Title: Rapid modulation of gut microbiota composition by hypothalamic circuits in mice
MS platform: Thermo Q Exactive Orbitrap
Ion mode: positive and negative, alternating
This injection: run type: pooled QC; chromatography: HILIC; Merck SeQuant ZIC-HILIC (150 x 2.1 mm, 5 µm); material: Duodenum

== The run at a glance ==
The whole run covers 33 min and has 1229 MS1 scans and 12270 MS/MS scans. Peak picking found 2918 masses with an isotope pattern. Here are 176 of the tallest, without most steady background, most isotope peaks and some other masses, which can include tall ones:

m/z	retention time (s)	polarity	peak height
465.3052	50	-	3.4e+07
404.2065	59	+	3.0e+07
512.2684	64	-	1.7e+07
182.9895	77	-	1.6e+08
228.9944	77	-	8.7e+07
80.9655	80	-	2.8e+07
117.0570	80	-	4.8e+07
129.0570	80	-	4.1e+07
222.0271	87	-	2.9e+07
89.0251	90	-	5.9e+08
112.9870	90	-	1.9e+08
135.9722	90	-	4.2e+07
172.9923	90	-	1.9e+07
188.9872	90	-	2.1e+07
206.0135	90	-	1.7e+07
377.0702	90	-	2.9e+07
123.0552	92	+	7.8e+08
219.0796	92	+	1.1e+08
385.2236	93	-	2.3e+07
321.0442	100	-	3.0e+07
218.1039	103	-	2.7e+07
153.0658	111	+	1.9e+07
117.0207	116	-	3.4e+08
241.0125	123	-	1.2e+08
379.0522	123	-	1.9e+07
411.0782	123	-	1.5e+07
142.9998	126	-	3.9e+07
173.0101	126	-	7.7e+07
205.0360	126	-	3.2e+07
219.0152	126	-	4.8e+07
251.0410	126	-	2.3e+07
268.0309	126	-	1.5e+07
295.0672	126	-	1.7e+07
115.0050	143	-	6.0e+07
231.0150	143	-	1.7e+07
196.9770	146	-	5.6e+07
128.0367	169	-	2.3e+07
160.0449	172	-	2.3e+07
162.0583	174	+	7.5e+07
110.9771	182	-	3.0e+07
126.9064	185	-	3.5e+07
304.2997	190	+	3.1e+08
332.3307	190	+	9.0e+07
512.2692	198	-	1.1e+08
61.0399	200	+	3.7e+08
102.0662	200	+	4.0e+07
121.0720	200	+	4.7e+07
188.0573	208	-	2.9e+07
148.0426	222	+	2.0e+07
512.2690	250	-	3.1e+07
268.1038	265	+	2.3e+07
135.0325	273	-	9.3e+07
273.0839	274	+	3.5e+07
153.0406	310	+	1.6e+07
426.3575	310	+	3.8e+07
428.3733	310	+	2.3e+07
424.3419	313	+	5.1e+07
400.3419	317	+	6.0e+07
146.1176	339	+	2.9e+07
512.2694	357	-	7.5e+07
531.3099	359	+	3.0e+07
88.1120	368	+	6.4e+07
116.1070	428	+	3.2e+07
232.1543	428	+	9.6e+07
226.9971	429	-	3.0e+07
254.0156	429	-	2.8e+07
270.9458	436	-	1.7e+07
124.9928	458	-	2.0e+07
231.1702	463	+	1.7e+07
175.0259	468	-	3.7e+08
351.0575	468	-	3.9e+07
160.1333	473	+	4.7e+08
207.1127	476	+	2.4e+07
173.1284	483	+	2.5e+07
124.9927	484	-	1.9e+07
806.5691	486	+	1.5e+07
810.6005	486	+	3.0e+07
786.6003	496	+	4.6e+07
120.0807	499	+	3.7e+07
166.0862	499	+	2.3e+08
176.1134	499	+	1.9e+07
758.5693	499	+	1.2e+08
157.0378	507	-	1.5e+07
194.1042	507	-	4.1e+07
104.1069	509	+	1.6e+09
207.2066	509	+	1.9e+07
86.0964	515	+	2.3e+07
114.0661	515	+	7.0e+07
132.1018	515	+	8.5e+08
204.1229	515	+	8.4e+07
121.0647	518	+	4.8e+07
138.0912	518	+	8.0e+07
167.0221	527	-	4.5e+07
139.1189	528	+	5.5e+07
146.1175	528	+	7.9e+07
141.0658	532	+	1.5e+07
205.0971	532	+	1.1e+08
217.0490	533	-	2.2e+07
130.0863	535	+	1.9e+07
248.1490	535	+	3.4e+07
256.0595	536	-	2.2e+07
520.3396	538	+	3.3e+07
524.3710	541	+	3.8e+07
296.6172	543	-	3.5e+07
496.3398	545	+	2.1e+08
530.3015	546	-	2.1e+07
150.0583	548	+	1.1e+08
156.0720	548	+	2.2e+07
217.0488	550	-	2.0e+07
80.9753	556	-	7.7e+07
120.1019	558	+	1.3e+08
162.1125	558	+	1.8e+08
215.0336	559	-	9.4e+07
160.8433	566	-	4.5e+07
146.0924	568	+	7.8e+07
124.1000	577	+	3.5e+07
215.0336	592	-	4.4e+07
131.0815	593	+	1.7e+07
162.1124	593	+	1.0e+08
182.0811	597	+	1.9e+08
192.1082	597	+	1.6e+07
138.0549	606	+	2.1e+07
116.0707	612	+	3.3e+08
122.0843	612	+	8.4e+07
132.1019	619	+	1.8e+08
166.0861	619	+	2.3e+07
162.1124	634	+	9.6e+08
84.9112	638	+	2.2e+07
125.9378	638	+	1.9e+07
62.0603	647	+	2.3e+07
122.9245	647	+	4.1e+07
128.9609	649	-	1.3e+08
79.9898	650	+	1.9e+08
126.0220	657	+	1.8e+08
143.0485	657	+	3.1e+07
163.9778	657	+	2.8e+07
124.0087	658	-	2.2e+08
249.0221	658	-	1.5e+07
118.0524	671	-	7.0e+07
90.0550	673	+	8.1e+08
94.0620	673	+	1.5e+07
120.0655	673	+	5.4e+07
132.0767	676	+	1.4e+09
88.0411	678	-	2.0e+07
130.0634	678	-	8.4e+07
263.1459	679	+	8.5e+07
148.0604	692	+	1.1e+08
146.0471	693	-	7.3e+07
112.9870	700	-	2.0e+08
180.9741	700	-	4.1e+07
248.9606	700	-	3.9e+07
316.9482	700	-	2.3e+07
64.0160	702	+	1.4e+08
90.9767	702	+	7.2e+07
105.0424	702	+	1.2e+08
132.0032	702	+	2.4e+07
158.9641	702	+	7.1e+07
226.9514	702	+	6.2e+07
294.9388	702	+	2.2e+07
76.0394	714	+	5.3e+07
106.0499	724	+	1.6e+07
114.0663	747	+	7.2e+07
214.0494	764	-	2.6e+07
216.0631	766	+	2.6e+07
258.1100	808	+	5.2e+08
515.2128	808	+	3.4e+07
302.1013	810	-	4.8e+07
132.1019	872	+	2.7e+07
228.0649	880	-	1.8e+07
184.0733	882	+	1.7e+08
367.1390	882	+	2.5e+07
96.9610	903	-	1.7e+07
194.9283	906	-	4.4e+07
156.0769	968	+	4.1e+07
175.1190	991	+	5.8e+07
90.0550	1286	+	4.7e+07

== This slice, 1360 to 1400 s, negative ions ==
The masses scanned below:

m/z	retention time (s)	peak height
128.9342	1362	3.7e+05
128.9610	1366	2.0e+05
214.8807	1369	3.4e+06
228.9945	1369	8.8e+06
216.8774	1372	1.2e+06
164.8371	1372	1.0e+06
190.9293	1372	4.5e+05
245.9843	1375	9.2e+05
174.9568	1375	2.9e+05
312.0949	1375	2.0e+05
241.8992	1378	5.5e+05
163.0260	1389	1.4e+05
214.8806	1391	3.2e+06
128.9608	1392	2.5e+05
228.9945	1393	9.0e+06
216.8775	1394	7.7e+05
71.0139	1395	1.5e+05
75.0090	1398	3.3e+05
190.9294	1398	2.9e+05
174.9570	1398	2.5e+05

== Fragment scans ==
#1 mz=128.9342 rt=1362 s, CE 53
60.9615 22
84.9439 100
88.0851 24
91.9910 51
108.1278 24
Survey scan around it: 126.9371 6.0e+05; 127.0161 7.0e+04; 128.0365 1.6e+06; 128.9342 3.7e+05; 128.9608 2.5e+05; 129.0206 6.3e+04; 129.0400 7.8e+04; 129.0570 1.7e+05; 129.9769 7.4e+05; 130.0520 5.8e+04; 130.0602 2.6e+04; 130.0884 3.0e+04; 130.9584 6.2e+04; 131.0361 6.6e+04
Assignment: Reads as inorganic or metal-containing ion. This scan alone may not settle the call. The spectrum may be mixed.

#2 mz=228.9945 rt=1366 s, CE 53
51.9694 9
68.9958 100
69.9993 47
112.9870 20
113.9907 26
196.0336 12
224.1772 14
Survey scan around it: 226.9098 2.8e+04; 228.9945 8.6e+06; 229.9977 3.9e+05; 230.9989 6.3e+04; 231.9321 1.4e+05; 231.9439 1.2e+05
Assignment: Tentative composition C4H3F6O4-. This scan alone may not settle the call.

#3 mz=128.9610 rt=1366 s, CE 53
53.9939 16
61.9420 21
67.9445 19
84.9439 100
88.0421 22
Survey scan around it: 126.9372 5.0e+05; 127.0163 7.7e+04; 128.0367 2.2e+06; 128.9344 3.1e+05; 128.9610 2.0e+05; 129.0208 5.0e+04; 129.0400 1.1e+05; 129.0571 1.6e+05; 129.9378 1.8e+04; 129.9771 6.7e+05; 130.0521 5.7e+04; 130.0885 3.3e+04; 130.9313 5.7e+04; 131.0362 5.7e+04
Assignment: Reads as inorganic or metal-containing ion. The spectrum may be mixed.

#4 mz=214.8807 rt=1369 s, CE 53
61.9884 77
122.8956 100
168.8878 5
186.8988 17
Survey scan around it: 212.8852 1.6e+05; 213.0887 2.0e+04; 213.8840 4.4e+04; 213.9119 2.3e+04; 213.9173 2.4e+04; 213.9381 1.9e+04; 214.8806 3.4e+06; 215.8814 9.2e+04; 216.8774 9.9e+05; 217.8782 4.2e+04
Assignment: Reads as inorganic or metal-containing ion.

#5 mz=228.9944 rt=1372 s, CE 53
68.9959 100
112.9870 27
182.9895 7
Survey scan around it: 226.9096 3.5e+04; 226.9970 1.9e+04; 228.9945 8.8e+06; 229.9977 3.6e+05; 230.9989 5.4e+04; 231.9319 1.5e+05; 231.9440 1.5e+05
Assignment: Tentative composition C4H3F6O4-.
Peak assignments:
- m/z 68.9959 CF3-
- m/z 182.9895 C3HF6O2- (CH2O2 lost)

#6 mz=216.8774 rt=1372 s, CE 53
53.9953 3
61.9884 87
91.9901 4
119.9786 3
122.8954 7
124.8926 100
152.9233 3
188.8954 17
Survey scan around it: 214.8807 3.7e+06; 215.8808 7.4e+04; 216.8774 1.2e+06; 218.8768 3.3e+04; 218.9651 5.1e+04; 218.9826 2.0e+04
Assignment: Reads as inorganic or metal-containing ion.

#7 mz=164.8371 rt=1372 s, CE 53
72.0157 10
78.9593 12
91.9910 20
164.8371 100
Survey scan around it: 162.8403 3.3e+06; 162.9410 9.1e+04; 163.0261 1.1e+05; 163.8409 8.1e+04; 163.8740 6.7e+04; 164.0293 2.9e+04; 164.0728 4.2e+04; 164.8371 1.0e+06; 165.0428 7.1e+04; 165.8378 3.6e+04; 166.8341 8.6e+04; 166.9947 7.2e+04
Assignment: Reads as inorganic or metal-containing ion. This scan alone may not settle the call.

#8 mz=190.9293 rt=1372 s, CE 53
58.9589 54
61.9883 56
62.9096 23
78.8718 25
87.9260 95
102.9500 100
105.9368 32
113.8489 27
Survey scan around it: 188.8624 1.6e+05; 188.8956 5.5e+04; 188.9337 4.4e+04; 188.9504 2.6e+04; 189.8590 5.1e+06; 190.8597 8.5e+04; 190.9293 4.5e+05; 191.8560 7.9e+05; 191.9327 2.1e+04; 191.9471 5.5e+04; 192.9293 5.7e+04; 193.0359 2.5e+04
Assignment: Reads as inorganic or metal-containing ion.

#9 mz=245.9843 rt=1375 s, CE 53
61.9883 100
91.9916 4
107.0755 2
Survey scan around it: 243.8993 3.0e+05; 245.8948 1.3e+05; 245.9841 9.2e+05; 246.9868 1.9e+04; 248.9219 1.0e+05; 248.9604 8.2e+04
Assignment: Candidate ion formulas, none certain: C4H9NO7PS-, score 0.22.

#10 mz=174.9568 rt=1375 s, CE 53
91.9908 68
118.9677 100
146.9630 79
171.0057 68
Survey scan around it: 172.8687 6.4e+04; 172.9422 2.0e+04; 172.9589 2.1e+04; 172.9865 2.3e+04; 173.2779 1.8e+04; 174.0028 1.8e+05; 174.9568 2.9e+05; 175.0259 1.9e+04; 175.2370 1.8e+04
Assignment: Reads as inorganic or metal-containing ion. This scan alone may not settle the call.

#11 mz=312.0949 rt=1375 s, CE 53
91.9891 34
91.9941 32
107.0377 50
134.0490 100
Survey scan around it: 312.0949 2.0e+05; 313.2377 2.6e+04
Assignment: [M+HCOO]- of C10H13N5O4; best candidate, uncertain: Adenosine, Nc1ncnc2c1ncn2C1OC(CO)C(O)C1O.
Ranked candidates for C10H13N5O4 [M+HCOO]-:
- Adenosine, Nc1ncnc2c1ncn2C1OC(CO)C(O)C1O: 0.68
- something else: 0.32
Peak assignments:
- m/z 107.0377 C6H5NO-•
- m/z 134.0490 C7H6N2O-•

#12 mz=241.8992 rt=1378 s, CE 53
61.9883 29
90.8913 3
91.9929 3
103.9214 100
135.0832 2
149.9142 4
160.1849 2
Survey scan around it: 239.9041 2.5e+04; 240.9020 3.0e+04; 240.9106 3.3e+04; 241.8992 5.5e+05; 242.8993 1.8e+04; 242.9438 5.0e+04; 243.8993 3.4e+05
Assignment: Reads as inorganic or metal-containing ion. This scan alone may not settle the call.

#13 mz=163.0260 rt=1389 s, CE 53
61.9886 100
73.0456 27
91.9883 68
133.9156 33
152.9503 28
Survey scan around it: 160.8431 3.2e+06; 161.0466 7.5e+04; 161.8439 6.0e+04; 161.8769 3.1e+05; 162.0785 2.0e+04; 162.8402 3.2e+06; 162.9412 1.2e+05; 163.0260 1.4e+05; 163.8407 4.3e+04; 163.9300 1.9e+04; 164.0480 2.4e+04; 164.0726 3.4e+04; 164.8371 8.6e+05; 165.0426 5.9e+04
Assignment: Tentative composition C6H3N4O2-. The spectrum may be mixed.

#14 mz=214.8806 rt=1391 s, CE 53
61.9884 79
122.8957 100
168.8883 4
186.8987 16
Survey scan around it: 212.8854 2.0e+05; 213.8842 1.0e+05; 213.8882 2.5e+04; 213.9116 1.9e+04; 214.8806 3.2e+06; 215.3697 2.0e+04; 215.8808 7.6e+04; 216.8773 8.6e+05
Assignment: Reads as inorganic or metal-containing ion.

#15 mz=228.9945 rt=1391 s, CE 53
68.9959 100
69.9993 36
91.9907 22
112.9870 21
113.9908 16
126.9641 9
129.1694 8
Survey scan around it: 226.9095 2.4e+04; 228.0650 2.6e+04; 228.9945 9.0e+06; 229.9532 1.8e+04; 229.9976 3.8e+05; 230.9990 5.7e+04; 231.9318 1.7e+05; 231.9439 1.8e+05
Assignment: Tentative composition C4H3F6O4-. This scan alone may not settle the call.
Peak assignments:
- m/z 68.9959 CF3-

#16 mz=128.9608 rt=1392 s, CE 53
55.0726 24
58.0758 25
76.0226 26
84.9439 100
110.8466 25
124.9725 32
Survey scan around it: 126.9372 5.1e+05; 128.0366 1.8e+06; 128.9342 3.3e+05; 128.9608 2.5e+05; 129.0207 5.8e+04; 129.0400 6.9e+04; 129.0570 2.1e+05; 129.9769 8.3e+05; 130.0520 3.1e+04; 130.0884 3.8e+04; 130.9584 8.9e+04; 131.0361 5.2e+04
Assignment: Reads as inorganic or metal-containing ion. This scan alone may not settle the call. The spectrum may be mixed.

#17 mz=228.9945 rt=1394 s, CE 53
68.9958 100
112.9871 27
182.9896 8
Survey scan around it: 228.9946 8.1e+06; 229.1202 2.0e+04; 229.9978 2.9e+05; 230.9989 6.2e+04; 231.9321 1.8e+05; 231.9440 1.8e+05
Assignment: Tentative composition C4H3F6O4-.
Peak assignments:
- m/z 68.9958 CF3-
- m/z 182.9896 C3HF6O2- (CH2O2 lost)

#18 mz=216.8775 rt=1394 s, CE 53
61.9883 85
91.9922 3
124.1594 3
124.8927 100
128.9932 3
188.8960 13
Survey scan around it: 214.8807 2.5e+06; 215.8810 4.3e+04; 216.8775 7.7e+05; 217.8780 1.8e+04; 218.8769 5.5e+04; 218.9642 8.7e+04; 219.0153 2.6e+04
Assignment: Reads as inorganic or metal-containing ion.

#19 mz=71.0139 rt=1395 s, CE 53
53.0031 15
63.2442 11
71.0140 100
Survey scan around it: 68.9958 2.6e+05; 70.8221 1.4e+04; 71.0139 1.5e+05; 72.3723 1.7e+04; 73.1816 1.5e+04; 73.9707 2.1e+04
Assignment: Ion formula C3H3O2-; adduct and structure open. Another ion of the same compound would help confirm this.
Peak assignments:
- m/z 53.0031 C3HO- (H2O lost)
- m/z 71.0140 precursor

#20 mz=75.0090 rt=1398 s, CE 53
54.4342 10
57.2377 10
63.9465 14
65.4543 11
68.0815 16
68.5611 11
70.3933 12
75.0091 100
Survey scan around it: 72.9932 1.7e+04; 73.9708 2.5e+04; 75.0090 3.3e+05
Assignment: Ion formula C2H3O3-; adduct and structure open. This scan alone may not settle the call.

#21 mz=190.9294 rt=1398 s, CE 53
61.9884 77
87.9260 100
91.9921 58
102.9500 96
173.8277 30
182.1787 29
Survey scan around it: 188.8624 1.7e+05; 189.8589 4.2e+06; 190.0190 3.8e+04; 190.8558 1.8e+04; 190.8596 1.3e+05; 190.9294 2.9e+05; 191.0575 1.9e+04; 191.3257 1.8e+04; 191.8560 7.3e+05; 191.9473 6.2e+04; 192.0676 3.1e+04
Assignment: Reads as inorganic or metal-containing ion. This scan alone may not settle the call.

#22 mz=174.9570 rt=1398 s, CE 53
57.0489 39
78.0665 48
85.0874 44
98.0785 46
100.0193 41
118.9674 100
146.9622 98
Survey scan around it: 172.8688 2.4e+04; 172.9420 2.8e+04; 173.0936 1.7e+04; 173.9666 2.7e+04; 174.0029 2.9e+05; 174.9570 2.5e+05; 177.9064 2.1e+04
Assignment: Reads as inorganic or metal-containing ion. This scan alone may not settle the call.

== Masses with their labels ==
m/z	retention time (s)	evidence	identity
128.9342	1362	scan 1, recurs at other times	probably an inorganic or metal-containing ion (perhaps background, or a peak's tail)
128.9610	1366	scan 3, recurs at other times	probably an inorganic or metal-containing ion (perhaps background, or a peak's tail)
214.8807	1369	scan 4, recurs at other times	probably an inorganic or metal-containing ion (perhaps background, or a peak's tail)
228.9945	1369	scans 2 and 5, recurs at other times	tentatively C4H3F6O4- (perhaps background, or a peak's tail)
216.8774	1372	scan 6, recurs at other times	probably an inorganic or metal-containing ion (perhaps background, or a peak's tail)
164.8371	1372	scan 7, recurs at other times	probably an inorganic or metal-containing ion (perhaps background, or a peak's tail)
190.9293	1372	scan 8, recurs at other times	probably an inorganic or metal-containing ion (perhaps background, or a peak's tail)
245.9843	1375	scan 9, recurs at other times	unlabelled (perhaps background, or a peak's tail)
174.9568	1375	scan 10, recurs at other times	probably an inorganic or metal-containing ion (perhaps background, or a peak's tail)
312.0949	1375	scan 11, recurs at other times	tentatively Adenosine, C10H13N5O4 [M+HCOO]- (perhaps background, or a peak's tail)
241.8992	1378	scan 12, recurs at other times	probably an inorganic or metal-containing ion (perhaps background, or a peak's tail)
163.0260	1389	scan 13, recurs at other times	tentatively C6H3N4O2- (the spectrum may be mixed) (perhaps background, or a peak's tail)
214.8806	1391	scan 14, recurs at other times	probably an inorganic or metal-containing ion (perhaps background, or a peak's tail)
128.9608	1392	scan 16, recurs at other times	probably an inorganic or metal-containing ion (perhaps background, or a peak's tail)
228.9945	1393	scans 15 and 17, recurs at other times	tentatively C4H3F6O4- (perhaps background, or a peak's tail)
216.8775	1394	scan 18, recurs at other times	probably an inorganic or metal-containing ion (perhaps background, or a peak's tail)
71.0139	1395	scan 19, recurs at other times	probably C3H3O2- (perhaps background, or a peak's tail)
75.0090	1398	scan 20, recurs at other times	probably C2H3O3- (perhaps background, or a peak's tail)
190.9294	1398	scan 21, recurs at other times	probably an inorganic or metal-containing ion (perhaps background, or a peak's tail)
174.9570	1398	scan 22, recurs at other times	probably an inorganic or metal-containing ion (perhaps background, or a peak's tail)